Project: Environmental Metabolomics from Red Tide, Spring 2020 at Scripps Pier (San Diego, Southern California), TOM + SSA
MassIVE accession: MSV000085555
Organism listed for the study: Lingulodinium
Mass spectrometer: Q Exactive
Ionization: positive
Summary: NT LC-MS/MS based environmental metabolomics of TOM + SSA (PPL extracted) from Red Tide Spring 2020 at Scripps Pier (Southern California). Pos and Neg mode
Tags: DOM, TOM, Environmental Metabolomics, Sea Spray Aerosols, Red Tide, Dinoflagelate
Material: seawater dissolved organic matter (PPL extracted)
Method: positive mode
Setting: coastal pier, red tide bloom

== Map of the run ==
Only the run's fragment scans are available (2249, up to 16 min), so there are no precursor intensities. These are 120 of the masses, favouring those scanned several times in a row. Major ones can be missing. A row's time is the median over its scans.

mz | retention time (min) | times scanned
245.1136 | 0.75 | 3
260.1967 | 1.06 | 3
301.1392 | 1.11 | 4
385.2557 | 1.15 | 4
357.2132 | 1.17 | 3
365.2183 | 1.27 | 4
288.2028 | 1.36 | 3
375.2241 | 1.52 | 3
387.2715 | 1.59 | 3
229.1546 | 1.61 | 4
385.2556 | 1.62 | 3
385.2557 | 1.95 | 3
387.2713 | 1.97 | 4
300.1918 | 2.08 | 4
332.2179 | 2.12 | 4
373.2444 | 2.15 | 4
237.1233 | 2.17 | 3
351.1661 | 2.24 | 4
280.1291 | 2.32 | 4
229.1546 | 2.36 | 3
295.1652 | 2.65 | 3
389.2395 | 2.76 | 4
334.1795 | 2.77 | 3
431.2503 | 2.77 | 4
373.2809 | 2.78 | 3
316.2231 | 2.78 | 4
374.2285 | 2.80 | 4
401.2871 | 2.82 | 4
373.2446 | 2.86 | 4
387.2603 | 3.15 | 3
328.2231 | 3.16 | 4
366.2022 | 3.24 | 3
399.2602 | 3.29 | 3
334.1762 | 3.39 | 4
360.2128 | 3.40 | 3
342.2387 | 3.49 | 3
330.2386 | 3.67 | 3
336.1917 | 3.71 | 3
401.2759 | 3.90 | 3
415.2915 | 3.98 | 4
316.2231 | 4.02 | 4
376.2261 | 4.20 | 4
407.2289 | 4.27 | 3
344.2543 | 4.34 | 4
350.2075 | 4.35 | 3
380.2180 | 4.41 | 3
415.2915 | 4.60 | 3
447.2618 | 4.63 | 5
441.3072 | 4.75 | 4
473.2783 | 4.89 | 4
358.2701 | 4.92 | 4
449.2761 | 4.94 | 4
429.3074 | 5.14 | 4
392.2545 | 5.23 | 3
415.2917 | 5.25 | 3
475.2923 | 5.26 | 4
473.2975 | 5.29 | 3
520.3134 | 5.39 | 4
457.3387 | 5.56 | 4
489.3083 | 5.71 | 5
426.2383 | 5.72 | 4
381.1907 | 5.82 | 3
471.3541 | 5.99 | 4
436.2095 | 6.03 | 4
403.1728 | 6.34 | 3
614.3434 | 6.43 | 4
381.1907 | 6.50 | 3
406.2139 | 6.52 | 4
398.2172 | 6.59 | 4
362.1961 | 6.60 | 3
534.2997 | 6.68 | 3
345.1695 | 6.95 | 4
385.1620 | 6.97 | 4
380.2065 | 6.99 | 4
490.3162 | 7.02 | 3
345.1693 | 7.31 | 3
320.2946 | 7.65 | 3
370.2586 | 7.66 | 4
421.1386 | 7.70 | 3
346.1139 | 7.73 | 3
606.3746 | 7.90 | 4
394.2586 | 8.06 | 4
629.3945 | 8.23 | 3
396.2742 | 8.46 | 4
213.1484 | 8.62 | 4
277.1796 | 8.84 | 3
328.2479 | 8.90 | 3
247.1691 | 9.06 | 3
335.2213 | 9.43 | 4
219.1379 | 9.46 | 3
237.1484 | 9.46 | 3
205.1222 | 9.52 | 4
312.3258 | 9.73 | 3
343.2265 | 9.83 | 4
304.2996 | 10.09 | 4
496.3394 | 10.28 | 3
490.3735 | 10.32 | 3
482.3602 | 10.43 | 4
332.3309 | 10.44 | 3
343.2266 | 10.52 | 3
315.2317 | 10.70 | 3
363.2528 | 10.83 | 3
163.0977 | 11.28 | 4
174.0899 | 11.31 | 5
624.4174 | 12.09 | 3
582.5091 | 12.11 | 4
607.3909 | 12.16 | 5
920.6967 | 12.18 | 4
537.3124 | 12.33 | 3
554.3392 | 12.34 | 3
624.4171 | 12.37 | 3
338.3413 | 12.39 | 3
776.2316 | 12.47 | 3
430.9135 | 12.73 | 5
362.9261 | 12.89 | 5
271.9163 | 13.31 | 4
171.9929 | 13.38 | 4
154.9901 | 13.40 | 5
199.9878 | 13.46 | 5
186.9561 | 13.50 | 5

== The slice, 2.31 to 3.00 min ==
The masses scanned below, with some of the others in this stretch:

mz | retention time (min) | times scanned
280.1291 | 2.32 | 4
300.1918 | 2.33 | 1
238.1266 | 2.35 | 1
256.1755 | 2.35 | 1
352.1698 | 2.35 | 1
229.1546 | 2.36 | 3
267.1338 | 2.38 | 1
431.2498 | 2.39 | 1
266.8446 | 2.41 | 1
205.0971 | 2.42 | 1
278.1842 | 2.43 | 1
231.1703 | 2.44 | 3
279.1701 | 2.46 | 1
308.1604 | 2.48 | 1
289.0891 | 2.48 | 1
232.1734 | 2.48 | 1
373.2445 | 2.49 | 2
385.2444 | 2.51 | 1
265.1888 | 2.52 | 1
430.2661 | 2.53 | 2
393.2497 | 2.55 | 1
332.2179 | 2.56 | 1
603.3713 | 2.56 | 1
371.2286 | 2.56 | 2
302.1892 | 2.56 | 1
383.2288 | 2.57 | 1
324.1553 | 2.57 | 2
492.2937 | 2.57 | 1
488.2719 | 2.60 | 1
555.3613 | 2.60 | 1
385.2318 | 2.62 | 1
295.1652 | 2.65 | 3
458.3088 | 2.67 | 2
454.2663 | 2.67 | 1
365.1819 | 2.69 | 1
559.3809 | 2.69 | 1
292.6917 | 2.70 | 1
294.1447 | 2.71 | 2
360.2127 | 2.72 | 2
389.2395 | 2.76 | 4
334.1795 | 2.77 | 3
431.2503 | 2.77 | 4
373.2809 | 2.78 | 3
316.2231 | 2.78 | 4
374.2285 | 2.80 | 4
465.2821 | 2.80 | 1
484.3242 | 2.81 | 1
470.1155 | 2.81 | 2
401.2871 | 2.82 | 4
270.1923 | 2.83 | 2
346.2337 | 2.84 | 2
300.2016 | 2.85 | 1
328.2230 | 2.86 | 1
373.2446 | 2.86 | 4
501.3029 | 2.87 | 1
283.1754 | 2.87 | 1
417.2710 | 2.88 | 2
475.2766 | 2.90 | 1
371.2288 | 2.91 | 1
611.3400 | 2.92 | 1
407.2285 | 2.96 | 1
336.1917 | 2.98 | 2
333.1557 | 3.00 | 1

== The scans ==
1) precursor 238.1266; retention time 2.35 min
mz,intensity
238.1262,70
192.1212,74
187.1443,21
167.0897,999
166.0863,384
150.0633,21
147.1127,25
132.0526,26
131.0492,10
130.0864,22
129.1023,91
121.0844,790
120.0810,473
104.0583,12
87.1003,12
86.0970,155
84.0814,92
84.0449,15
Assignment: Ion formula C12H17N2O3+; adduct and structure open. What was isolated is the M+1 isotope of that ion.

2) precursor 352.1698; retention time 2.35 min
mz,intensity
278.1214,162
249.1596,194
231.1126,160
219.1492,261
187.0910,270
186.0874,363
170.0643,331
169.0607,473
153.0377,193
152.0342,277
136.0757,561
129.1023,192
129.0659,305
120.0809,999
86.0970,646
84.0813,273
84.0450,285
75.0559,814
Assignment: By mass alone: 169.0607 C7H9N2O3+, 152.0342 C7H6NO3+, 136.0757 C8H10NO+, 129.0659 C5H9N2O2+, 86.0970 C5H12N+, 84.0813 C5H10N+, 84.0450 C4H6NO+. Often a marker: 136.0757 (tyrosine immonium), 86.0970 (leucine or isoleucine immonium), 84.0813 (lysine or pipecolate immonium); isomers are possible.

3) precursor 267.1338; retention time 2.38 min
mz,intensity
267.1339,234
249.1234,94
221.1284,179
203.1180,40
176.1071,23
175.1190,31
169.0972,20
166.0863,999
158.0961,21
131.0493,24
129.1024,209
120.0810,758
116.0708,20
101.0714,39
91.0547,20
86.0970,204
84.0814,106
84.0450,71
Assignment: [M+H]+ of C13H18N2O4; probably H-Thr-Phe-OH, CC(O)C(N)C(=O)NC(Cc1ccccc1)C(=O)O or a near isomer. (p = 0.84). Class: Carboxylic acids and derivatives.
Peak assignments: m/z 84.0450 C4H6NO+; m/z 84.0814 C5H10N+; m/z 86.0970 C5H12N+; m/z 166.0863 C9H12NO2+; m/z 203.1180 C12H15N2O+; m/z 221.1284 C12H17N2O2+; m/z 249.1234 C13H17N2O3+; m/z 267.1339 C13H19N2O4+ (precursor)

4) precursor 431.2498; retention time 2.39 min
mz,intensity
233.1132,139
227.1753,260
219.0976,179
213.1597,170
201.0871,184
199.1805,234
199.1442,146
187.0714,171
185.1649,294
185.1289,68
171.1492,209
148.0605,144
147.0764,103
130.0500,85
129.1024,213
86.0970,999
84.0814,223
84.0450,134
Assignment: C19H35N4O7+; most likely C19H34N4O7 as [M+H]+. No structure assigned. (p = 0.90). Class: Polypeptides. A better scan would help confirm this.
Peak assignments: m/z 84.0450 C4H6NO+; m/z 84.0814 C5H10N+; m/z 86.0970 C5H12N+; m/z 130.0500 C5H8NO3+; m/z 147.0764 C5H11N2O3+; m/z 148.0605 C5H10NO4+; m/z 171.1492 C9H19N2O+; m/z 185.1289 C9H17N2O2+; m/z 185.1649 C10H21N2O+; m/z 187.0714 C7H11N2O4+; m/z 199.1442 C10H19N2O2+; m/z 199.1805 C11H23N2O+; m/z 201.0871 C8H13N2O4+; m/z 213.1597 C11H21N2O2+; m/z 219.0976 C8H15N2O5+; m/z 227.1753 C12H23N2O2+; m/z 233.1132 C9H17N2O5+

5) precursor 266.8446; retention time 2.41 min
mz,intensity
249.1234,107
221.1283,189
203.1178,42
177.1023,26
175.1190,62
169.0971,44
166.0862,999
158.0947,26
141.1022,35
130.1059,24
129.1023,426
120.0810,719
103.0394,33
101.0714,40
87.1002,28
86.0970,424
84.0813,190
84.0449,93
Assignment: Not annotated.

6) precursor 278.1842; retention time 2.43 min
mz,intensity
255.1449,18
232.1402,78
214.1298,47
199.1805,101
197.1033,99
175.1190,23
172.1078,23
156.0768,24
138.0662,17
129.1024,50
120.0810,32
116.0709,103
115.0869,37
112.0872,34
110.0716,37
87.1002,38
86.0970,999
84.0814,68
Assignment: By mass alone: 116.0709 C5H10NO2+, 86.0970 C5H12N+, 84.0814 C5H10N+. Often a marker: 86.0970 (leucine or isoleucine immonium); isomers are possible.

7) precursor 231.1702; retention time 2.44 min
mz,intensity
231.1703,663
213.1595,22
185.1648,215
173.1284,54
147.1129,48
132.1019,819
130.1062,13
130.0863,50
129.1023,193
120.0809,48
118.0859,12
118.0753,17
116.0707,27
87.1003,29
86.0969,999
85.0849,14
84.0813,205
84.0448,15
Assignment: C11H23N2O3+; most likely C11H22N2O3 as [M+H]+. No structure assigned. (p = 0.98). Class: Carboxylic acids and derivatives.
Ranked candidates for C11H22N2O3 [M+H]+: Valylleucine, CC(C)CC(NC(=O)C(N)C(C)C)C(=O)O: 0.25; ValylIsoleucine, CCC(C)C(NC(=O)C(N)C(C)C)C(=O)O: 0.11; Leucylvaline, CC(C)CC(N)C(=O)NC(C(=O)O)C(C)C: 0.04; other: 0.60
Peak assignments: m/z 84.0813 C5H10N+; m/z 86.0969 C5H12N+; m/z 130.0863 C6H12NO2+; m/z 132.1019 C6H14NO2+; m/z 147.1129 C6H15N2O2+; m/z 173.1284 C8H17N2O2+; m/z 185.1648 C10H21N2O+; m/z 231.1703 C11H23N2O3+ (precursor)

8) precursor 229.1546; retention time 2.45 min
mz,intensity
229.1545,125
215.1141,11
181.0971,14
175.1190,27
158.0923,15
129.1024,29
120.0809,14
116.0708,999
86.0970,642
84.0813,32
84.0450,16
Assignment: Tentatively H-Ile-Pro-OH, CCC(C)C(N)C(=O)N1CCCC1C(=O)O or a related isomer (C11H20N2O3, [M+H]+). (p = 0.51).
Ranked candidates for C11H20N2O3 [M+H]+: H-Ile-Pro-OH, CCC(C)C(N)C(=O)N1CCCC1C(=O)O: 0.18; Leucylproline, CC(C)CC(N)C(=O)N1CCCC1C(=O)O: 0.14; other: 0.68
Peak assignments: m/z 86.0970 C5H12N+; m/z 116.0708 C5H10NO2+; m/z 229.1545 C11H21N2O3+ (precursor)

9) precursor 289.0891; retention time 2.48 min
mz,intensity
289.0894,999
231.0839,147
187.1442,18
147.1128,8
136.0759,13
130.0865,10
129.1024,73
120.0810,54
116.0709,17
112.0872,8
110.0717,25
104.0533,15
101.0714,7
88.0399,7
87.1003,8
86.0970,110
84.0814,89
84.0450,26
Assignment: By mass alone: 136.0759 C8H10NO+, 130.0865 C6H12NO2+, 116.0709 C5H10NO2+, 112.0872 C5H10N3+, 110.0717 C5H8N3+, 86.0970 C5H12N+, 84.0814 C5H10N+, 84.0450 C4H6NO+. Often a marker: 110.0717 (histidine immonium), 86.0970 (leucine or isoleucine immonium), 84.0814 (lysine or pipecolate immonium); isomers are possible. Formula candidates: C8H13N6O6+ 0.12.

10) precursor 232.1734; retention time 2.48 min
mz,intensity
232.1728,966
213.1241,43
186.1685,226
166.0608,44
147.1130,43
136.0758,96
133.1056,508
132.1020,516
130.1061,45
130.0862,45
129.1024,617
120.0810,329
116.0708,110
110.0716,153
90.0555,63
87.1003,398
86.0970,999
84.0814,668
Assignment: C11H23N2O3+; most likely C11H22N2O3 as [M+H]+. No structure assigned. (p = 0.89) Class: Carboxylic acids and derivatives. What was isolated is the M+1 isotope of that ion.

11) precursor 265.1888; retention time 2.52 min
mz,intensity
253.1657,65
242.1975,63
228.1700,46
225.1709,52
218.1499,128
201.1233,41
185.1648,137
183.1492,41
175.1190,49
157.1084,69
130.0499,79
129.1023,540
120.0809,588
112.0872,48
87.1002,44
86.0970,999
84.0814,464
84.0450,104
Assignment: By mass alone: 86.0970 C5H12N+, 84.0814 C5H10N+, 84.0450 C4H6NO+. Often a marker: 86.0970 (leucine or isoleucine immonium), 84.0814 (lysine or pipecolate immonium); isomers are possible.

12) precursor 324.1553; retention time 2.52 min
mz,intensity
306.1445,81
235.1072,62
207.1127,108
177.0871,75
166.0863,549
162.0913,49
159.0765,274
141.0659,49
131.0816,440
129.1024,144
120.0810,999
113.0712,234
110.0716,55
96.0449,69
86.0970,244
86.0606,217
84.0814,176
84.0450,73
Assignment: [M+H]+ of C15H21N3O5; probably Ala-Ser-Phe, CC(N)C(=O)NC(CO)C(=O)NC(Cc1ccccc1)C(=O)O or a near isomer. (p = 0.74). Class: Polypeptides.
Peak assignments: m/z 84.0450 C4H6NO+; m/z 84.0814 C5H10N+; m/z 86.0606 C4H8NO+; m/z 86.0970 C5H12N+; m/z 96.0449 C5H6NO+; m/z 110.0716 C5H8N3+; m/z 113.0712 C5H9N2O+; m/z 131.0816 C5H11N2O2+; m/z 141.0659 C6H9N2O2+; m/z 159.0765 C6H11N2O3+; m/z 162.0913 C10H12NO+; m/z 166.0863 C9H12NO2+; m/z 177.0871 C6H13N2O4+; m/z 207.1127 C11H15N2O2+; m/z 235.1072 C12H15N2O3+; m/z 306.1445 C15H20N3O4+

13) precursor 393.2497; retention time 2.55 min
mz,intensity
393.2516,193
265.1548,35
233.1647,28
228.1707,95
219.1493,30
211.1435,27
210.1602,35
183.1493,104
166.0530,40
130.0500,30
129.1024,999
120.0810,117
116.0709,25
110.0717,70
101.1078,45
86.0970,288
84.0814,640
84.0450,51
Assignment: Tentatively Lys-Val-Phe, CC(C)C(NC(=O)C(N)CCCCN)C(=O)NC(Cc1ccccc1)C(=O)O or a related isomer (C20H32N4O4, [M+H]+). (p = 0.65). Class: Polypeptides.
Peak assignments: m/z 84.0450 C4H6NO+; m/z 84.0814 C5H10N+; m/z 86.0970 C5H12N+; m/z 101.1078 C5H13N2+; m/z 110.0717 C5H8N3+; m/z 183.1493 C10H19N2O+; m/z 228.1707 C11H22N3O2+; m/z 393.2516 C20H33N4O4+ (precursor)

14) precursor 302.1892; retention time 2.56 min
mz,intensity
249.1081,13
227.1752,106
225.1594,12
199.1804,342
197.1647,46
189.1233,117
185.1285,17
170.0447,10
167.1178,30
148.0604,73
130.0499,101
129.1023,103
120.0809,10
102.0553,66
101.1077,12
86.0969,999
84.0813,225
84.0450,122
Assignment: Formula candidates: C14H28N3O2S+ 0.70. Top candidate: [M+H]+ of C14H27N3O2S. If C14H28N3O2S+: peaks explained: 227.1752 C12H23N2O2+, 199.1804 C11H23N2O+, 197.1647 C11H21N2O+, 102.0553 C4H8NO2+, 86.0969 C5H12N+, 84.0813 C5H10N+, 84.0450 C4H6NO+.

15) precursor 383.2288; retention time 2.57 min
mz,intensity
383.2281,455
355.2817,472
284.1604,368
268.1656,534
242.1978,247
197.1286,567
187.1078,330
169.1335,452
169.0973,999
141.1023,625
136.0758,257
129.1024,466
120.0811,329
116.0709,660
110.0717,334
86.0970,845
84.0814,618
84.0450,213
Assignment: Ion formula probably C18H31N4O5+. This ion alone may not settle the call. (p = 0.74).
Peak assignments: m/z 84.0450 C4H6NO+; m/z 84.0814 C5H10N+; m/z 86.0970 C5H12N+; m/z 110.0717 C5H8N3+; m/z 116.0709 C5H10NO2+; m/z 136.0758 C8H10NO+; m/z 141.1023 C7H13N2O+; m/z 169.0973 C8H13N2O2+; m/z 169.1335 C9H17N2O+; m/z 187.1078 C8H15N2O3+; m/z 197.1286 C10H17N2O2+; m/z 268.1656 C13H22N3O3+; m/z 284.1604 C13H22N3O4+; m/z 383.2281 C18H31N4O5+ (precursor)

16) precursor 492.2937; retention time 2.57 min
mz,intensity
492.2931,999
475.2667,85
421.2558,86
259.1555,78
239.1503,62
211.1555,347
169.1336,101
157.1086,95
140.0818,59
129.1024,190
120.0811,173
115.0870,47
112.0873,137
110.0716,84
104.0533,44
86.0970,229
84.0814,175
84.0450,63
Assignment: By mass alone: 169.1336 C9H17N2O+, 157.1086 C6H13N4O+, 140.0818 C6H10N3O+, 115.0870 C5H11N2O+, 112.0873 C5H10N3+, 110.0716 C5H8N3+, 86.0970 C5H12N+. Often a marker: 110.0716 (histidine immonium), 86.0970 (leucine or isoleucine immonium); isomers are possible.

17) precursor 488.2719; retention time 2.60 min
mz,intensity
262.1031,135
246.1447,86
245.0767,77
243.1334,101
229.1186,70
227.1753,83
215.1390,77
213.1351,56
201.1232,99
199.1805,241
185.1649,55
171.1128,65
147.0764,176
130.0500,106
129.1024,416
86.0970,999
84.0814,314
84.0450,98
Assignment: C21H38N5O8+; most likely C21H37N5O8 as [M+H]+. No structure assigned. (p = 0.77).
Peak assignments: m/z 84.0450 C4H6NO+; m/z 84.0814 C5H10N+; m/z 86.0970 C5H12N+; m/z 130.0500 C5H8NO3+; m/z 147.0764 C5H11N2O3+; m/z 171.1128 C8H15N2O2+; m/z 185.1649 C10H21N2O+; m/z 199.1805 C11H23N2O+; m/z 201.1232 C9H17N2O3+; m/z 213.1351 C9H17N4O2+; m/z 215.1390 C10H19N2O3+; m/z 227.1753 C12H23N2O2+; m/z 229.1186 C10H17N2O4+; m/z 245.0767 C9H13N2O6+; m/z 246.1447 C10H20N3O4+; m/z 262.1031 C9H16N3O6+

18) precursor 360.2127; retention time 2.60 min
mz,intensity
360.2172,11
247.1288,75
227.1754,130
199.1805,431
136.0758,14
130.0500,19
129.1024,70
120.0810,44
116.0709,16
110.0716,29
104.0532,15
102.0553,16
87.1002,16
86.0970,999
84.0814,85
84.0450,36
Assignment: C16H30N3O6+; most likely C16H29N3O6 as [M+H]+. No structure assigned. (p = 0.98).
Ranked candidates for C16H29N3O6 [M+H]+: Ile-Ile-Asp, CCC(C)C(N)C(=O)NC(C(=O)NC(CC(=O)O)C(=O)O)C(C)CC: 0.11; Ile-Leu-Asp, CCC(C)C(N)C(=O)NC(CC(C)C)C(=O)NC(CC(=O)O)C(=O)O: 0.09; Leu-Ile-Asp, CCC(C)C(NC(=O)C(N)CC(C)C)C(=O)NC(CC(=O)O)C(=O)O: 0.08; Leu-Leu-Asp, CC(C)CC(N)C(=O)NC(CC(C)C)C(=O)NC(CC(=O)O)C(=O)O: 0.06; other: 0.66
Peak assignments: m/z 84.0814 C5H10N+; m/z 86.0970 C5H12N+; m/z 199.1805 C11H23N2O+; m/z 227.1754 C12H23N2O2+; m/z 247.1288 C10H19N2O5+; m/z 360.2172 C16H30N3O6+ (precursor)

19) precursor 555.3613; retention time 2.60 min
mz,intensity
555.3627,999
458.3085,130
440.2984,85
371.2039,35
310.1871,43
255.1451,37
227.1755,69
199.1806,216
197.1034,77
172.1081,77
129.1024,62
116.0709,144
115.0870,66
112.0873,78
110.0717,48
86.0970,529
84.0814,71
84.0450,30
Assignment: By mass alone: 172.1081 C7H14N3O2+, 116.0709 C5H10NO2+, 115.0870 C5H11N2O+, 112.0873 C5H10N3+, 110.0717 C5H8N3+, 86.0970 C5H12N+, 84.0814 C5H10N+, 84.0450 C4H6NO+. Often a marker: 86.0970 (leucine or isoleucine immonium); isomers are possible.

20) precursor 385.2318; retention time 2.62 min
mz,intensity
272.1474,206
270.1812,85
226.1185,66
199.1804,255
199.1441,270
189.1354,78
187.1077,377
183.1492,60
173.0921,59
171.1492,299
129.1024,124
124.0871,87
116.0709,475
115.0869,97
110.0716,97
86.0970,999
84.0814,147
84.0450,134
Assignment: By mass alone: 173.0921 C7H13N2O3+, 171.1492 C9H19N2O+, 124.0871 C6H10N3+, 116.0709 C5H10NO2+, 115.0869 C5H11N2O+, 110.0716 C5H8N3+, 86.0970 C5H12N+, 84.0814 C5H10N+, 84.0450 C4H6NO+. Often a marker: 86.0970 (leucine or isoleucine immonium); isomers are possible.

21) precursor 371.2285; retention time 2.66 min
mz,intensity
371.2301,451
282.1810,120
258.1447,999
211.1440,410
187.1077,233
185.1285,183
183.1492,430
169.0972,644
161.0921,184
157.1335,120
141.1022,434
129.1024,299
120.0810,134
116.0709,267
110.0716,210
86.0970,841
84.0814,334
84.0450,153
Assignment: C17H31N4O5+; most likely C17H30N4O5 as [M+H]+. No structure assigned. (p = 0.86).
Peak assignments: m/z 84.0450 C4H6NO+; m/z 84.0814 C5H10N+; m/z 86.0970 C5H12N+; m/z 110.0716 C5H8N3+; m/z 116.0709 C5H10NO2+; m/z 141.1022 C7H13N2O+; m/z 157.1335 C8H17N2O+; m/z 161.0921 C6H13N2O3+; m/z 169.0972 C8H13N2O2+; m/z 183.1492 C10H19N2O+; m/z 185.1285 C9H17N2O2+; m/z 187.1077 C8H15N2O3+; m/z 211.1440 C11H19N2O2+; m/z 258.1447 C11H20N3O4+; m/z 282.1810 C14H24N3O3+; m/z 371.2301 C17H31N4O5+ (precursor)

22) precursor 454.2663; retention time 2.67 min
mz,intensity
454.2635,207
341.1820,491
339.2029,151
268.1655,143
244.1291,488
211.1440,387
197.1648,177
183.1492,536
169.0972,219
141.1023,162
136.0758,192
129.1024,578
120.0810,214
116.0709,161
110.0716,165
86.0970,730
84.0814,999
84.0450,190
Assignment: By mass alone: 169.0972 C8H13N2O2+, 141.1023 C7H13N2O+, 136.0758 C8H10NO+, 116.0709 C5H10NO2+, 110.0716 C5H8N3+, 86.0970 C5H12N+, 84.0814 C5H10N+, 84.0450 C4H6NO+. Often a marker: 136.0758 (tyrosine immonium), 110.0716 (histidine immonium), 84.0814 (lysine or pipecolate immonium); isomers are possible.

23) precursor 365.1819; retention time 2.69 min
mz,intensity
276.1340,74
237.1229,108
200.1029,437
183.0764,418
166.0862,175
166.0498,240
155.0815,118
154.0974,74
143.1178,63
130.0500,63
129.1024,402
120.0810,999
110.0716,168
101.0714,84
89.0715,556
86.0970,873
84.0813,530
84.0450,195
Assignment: C17H25N4O5+; most likely C17H24N4O5 as [M+H]+. No structure assigned. (p = 0.86).
Ranked candidates for C17H24N4O5 [M+H]+: Ala-Gln-Phe, CC(N)C(=O)NC(CCC(N)=O)C(=O)NC(Cc1ccccc1)C(=O)O: 0.49; other: 0.51
Peak assignments: m/z 84.0450 C4H6NO+; m/z 84.0813 C5H10N+; m/z 86.0970 C5H12N+; m/z 89.0715 C3H9N2O+; m/z 101.0714 C4H9N2O+; m/z 110.0716 C5H8N3+; m/z 130.0500 C5H8NO3+; m/z 143.1178 C7H15N2O+; m/z 154.0974 C7H12N3O+; m/z 155.0815 C7H11N2O2+; m/z 166.0498 C8H8NO3+; m/z 166.0862 C9H12NO2+; m/z 183.0764 C8H11N2O3+; m/z 200.1029 C8H14N3O3+; m/z 237.1229 C12H17N2O3+; m/z 276.1340 C14H18N3O3+

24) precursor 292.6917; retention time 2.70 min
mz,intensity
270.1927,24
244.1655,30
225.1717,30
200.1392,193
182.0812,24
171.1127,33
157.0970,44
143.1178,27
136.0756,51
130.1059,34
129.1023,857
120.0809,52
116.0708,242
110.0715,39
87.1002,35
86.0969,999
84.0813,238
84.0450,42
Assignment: By mass alone: 86.0969 C5H12N+, 84.0813 C5H10N+. Often a marker: 86.0969 (leucine or isoleucine immonium), 84.0813 (lysine or pipecolate immonium); isomers are possible.

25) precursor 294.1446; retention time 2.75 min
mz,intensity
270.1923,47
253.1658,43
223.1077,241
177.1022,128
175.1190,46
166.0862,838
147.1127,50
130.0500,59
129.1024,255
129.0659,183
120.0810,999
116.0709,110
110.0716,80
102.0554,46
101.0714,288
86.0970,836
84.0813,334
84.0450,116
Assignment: [M+H]+ of C14H19N3O4; probably Ala-Gly-Phe, CC(N)C(=O)NCC(=O)NC(Cc1ccccc1)C(=O)O or a near isomer. (p = 0.72). Class: Polypeptides.
Peak assignments: m/z 84.0450 C4H6NO+; m/z 84.0813 C5H10N+; m/z 86.0970 C5H12N+; m/z 101.0714 C4H9N2O+; m/z 102.0554 C4H8NO2+; m/z 110.0716 C5H8N3+; m/z 116.0709 C5H10NO2+; m/z 129.0659 C5H9N2O2+; m/z 130.0500 C5H8NO3+; m/z 147.1127 C6H15N2O2+; m/z 166.0862 C9H12NO2+; m/z 177.1022 C10H13N2O+; m/z 223.1077 C11H15N2O3+

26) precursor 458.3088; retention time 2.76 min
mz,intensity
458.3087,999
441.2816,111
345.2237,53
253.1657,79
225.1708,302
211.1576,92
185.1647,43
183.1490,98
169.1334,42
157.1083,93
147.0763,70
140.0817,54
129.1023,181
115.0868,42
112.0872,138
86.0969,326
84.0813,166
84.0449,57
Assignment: By mass alone: 169.1334 C9H17N2O+, 157.1083 C6H13N4O+, 147.0763 C5H11N2O3+, 140.0817 C6H10N3O+, 115.0868 C5H11N2O+, 112.0872 C5H10N3+, 86.0969 C5H12N+, 84.0813 C5H10N+, 84.0449 C4H6NO+. Often a marker: 86.0969 (leucine or isoleucine immonium), 84.0813 (lysine or pipecolate immonium), 84.0449 (glutamate or glutamine fragment); isomers are possible.

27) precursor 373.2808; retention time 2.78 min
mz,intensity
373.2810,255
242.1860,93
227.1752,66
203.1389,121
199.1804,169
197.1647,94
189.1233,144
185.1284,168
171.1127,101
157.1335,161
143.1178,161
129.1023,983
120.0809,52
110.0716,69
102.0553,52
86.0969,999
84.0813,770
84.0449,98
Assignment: Tentatively Leu-Lys-Leu, CC(C)CC(N)C(=O)NC(CCCCN)C(=O)NC(CC(C)C)C(=O)O or a related isomer (C18H36N4O4, [M+H]+). (p = 0.52).
Peak assignments: m/z 84.0449 C4H6NO+; m/z 84.0813 C5H10N+; m/z 86.0969 C5H12N+; m/z 102.0553 C4H8NO2+; m/z 110.0716 C5H8N3+; m/z 143.1178 C7H15N2O+; m/z 157.1335 C8H17N2O+; m/z 171.1127 C8H15N2O2+; m/z 185.1284 C9H17N2O2+; m/z 189.1233 C8H17N2O3+; m/z 197.1647 C11H21N2O+; m/z 199.1804 C11H23N2O+; m/z 203.1389 C9H19N2O3+; m/z 227.1752 C12H23N2O2+; m/z 242.1860 C12H24N3O2+; m/z 373.2810 C18H37N4O4+ (precursor)

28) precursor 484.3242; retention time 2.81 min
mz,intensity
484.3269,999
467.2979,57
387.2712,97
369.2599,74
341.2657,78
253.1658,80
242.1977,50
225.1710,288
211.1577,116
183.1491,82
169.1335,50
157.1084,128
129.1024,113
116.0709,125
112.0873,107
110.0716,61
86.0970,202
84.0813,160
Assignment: C22H42N7O5+; most likely C22H41N7O5 as [M+H]+. No structure assigned. (p = 0.75).
Peak assignments: m/z 84.0813 C5H10N+; m/z 86.0970 C5H12N+; m/z 110.0716 C5H8N3+; m/z 112.0873 C5H10N3+; m/z 116.0709 C5H10NO2+; m/z 157.1084 C6H13N4O+; m/z 169.1335 C9H17N2O+; m/z 183.1491 C10H19N2O+; m/z 225.1710 C11H21N4O+; m/z 242.1977 C11H24N5O+; m/z 253.1658 C12H21N4O2+; m/z 341.2657 C16H33N6O2+; m/z 387.2712 C17H35N6O4+; m/z 467.2979 C22H39N6O5+; m/z 484.3269 C22H42N7O5+ (precursor)

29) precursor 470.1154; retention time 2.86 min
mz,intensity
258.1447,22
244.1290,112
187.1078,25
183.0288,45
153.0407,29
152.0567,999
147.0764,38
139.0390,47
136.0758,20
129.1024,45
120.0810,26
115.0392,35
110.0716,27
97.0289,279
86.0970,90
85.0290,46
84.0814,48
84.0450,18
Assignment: By mass alone: 97.0289 C5H5O2+, 86.0970 C5H12N+.

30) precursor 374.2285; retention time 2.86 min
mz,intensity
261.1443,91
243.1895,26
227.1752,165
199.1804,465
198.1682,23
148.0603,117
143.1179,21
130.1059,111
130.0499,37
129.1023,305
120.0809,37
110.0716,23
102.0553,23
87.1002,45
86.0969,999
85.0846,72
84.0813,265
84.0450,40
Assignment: Tentatively Ile-Ile-Glu, CCC(C)C(N)C(=O)NC(C(=O)NC(CCC(=O)O)C(=O)O)C(C)CC or a related isomer (C17H31N3O6, [M+H]+). (p = 0.51).
Ranked candidates for C17H31N3O6 [M+H]+: Ile-Ile-Glu, CCC(C)C(N)C(=O)NC(C(=O)NC(CCC(=O)O)C(=O)O)C(C)CC: 0.16; Leu-Leu-Glu, CC(C)CC(N)C(=O)NC(CC(C)C)C(=O)NC(CCC(=O)O)C(=O)O: 0.10; Ile-Leu-Glu, CCC(C)C(N)C(=O)NC(CC(C)C)C(=O)NC(CCC(=O)O)C(=O)O: 0.07; Leu-Ile-Glu, CCC(C)C(NC(=O)C(N)CC(C)C)C(=O)NC(CCC(=O)O)C(=O)O: 0.05; other: 0.62
Peak assignments: m/z 84.0813 C5H10N+; m/z 86.0969 C5H12N+; m/z 148.0603 C5H10NO4+; m/z 199.1804 C11H23N2O+; m/z 227.1752 C12H23N2O2+; m/z 261.1443 C11H21N2O5+

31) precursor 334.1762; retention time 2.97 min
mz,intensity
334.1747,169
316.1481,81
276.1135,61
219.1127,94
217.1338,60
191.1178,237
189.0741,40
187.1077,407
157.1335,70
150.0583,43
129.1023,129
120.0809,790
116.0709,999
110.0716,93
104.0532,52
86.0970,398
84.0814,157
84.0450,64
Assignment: Ion formula probably C17H24N3O4+. (p = 0.54).
Ranked candidates for C17H23N3O4 [M+H]+: Ala-Phe-Pro, CC(N)C(=O)NC(Cc1ccccc1)C(=O)N1CCCC1C(=O)O: 0.11; Phe-Ala-Pro, CC(NC(=O)C(N)Cc1ccccc1)C(=O)N1CCCC1C(=O)O: 0.04; other: 0.85
Peak assignments: m/z 84.0450 C4H6NO+; m/z 84.0814 C5H10N+; m/z 86.0970 C5H12N+; m/z 110.0716 C5H8N3+; m/z 116.0709 C5H10NO2+; m/z 157.1335 C8H17N2O+; m/z 187.1077 C8H15N2O3+; m/z 191.1178 C11H15N2O+; m/z 217.1338 C13H17N2O+; m/z 219.1127 C12H15N2O2+; m/z 334.1747 C17H24N3O4+ (precursor)

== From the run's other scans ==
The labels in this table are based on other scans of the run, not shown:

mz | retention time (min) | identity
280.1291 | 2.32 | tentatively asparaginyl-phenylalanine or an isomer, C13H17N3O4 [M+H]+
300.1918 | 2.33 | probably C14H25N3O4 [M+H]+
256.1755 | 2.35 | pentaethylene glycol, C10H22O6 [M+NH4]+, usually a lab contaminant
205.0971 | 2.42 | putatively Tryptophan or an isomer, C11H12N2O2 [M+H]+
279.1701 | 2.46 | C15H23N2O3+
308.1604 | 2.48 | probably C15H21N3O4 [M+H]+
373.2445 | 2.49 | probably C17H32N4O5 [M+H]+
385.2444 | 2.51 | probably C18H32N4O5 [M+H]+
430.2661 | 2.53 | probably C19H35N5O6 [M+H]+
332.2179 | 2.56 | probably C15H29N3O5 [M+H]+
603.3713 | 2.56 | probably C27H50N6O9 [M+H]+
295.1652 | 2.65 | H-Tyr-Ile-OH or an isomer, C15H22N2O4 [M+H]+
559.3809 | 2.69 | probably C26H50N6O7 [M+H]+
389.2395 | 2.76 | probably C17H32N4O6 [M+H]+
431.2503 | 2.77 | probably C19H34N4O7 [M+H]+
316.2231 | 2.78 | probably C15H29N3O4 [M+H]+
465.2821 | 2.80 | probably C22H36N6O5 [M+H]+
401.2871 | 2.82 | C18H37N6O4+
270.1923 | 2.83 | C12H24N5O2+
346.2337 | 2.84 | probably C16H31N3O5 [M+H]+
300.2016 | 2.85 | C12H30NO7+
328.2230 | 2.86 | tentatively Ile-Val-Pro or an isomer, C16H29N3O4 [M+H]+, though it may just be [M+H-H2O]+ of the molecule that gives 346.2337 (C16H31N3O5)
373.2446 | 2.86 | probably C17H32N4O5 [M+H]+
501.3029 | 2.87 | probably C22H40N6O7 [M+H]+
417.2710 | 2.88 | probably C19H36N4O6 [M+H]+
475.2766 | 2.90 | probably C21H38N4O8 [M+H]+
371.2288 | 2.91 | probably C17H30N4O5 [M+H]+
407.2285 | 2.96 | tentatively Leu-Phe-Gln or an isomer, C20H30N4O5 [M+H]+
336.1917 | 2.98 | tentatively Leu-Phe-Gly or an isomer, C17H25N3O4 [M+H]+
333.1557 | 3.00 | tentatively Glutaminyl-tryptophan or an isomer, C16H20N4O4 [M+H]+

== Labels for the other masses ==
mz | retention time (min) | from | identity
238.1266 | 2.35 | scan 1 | perhaps an isotope peak of C12H17N2O3+
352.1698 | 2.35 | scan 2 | unlabelled
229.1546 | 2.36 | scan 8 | tentatively H-Ile-Pro-OH or an isomer, C11H20N2O3 [M+H]+
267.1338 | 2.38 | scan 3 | likely H-Thr-Phe-OH or an isomer, C13H18N2O4 [M+H]+
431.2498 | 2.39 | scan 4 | probably C19H34N4O7 [M+H]+
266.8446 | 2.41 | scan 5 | unlabelled
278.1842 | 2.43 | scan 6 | unlabelled
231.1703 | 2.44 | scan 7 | probably C11H22N2O3 [M+H]+
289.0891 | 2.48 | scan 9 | unlabelled
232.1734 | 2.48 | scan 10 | perhaps an isotope peak of C11H23N2O3+
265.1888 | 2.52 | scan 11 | unlabelled
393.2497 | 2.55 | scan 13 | tentatively Lys-Val-Phe or an isomer, C20H32N4O4 [M+H]+
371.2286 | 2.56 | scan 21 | probably C17H30N4O5 [M+H]+
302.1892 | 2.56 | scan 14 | unlabelled
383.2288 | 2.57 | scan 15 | tentatively C18H31N4O5+
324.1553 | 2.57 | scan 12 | likely Ala-Ser-Phe or an isomer, C15H21N3O5 [M+H]+
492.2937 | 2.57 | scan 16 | unlabelled
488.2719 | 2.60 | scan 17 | probably C21H37N5O8 [M+H]+
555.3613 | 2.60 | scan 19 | unlabelled
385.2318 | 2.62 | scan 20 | unlabelled
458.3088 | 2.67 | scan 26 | unlabelled
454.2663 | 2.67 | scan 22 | unlabelled
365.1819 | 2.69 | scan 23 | probably C17H24N4O5 [M+H]+
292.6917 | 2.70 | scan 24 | unlabelled
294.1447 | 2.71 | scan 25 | likely Ala-Gly-Phe or an isomer, C14H19N3O4 [M+H]+
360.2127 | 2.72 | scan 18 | probably C16H29N3O6 [M+H]+
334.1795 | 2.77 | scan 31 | tentatively C17H24N3O4+
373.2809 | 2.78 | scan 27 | tentatively Leu-Lys-Leu or an isomer, C18H36N4O4 [M+H]+
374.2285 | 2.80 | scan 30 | tentatively Ile-Ile-Glu or an isomer, C17H31N3O6 [M+H]+
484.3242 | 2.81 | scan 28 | probably C22H41N7O5 [M+H]+
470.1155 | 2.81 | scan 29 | unlabelled
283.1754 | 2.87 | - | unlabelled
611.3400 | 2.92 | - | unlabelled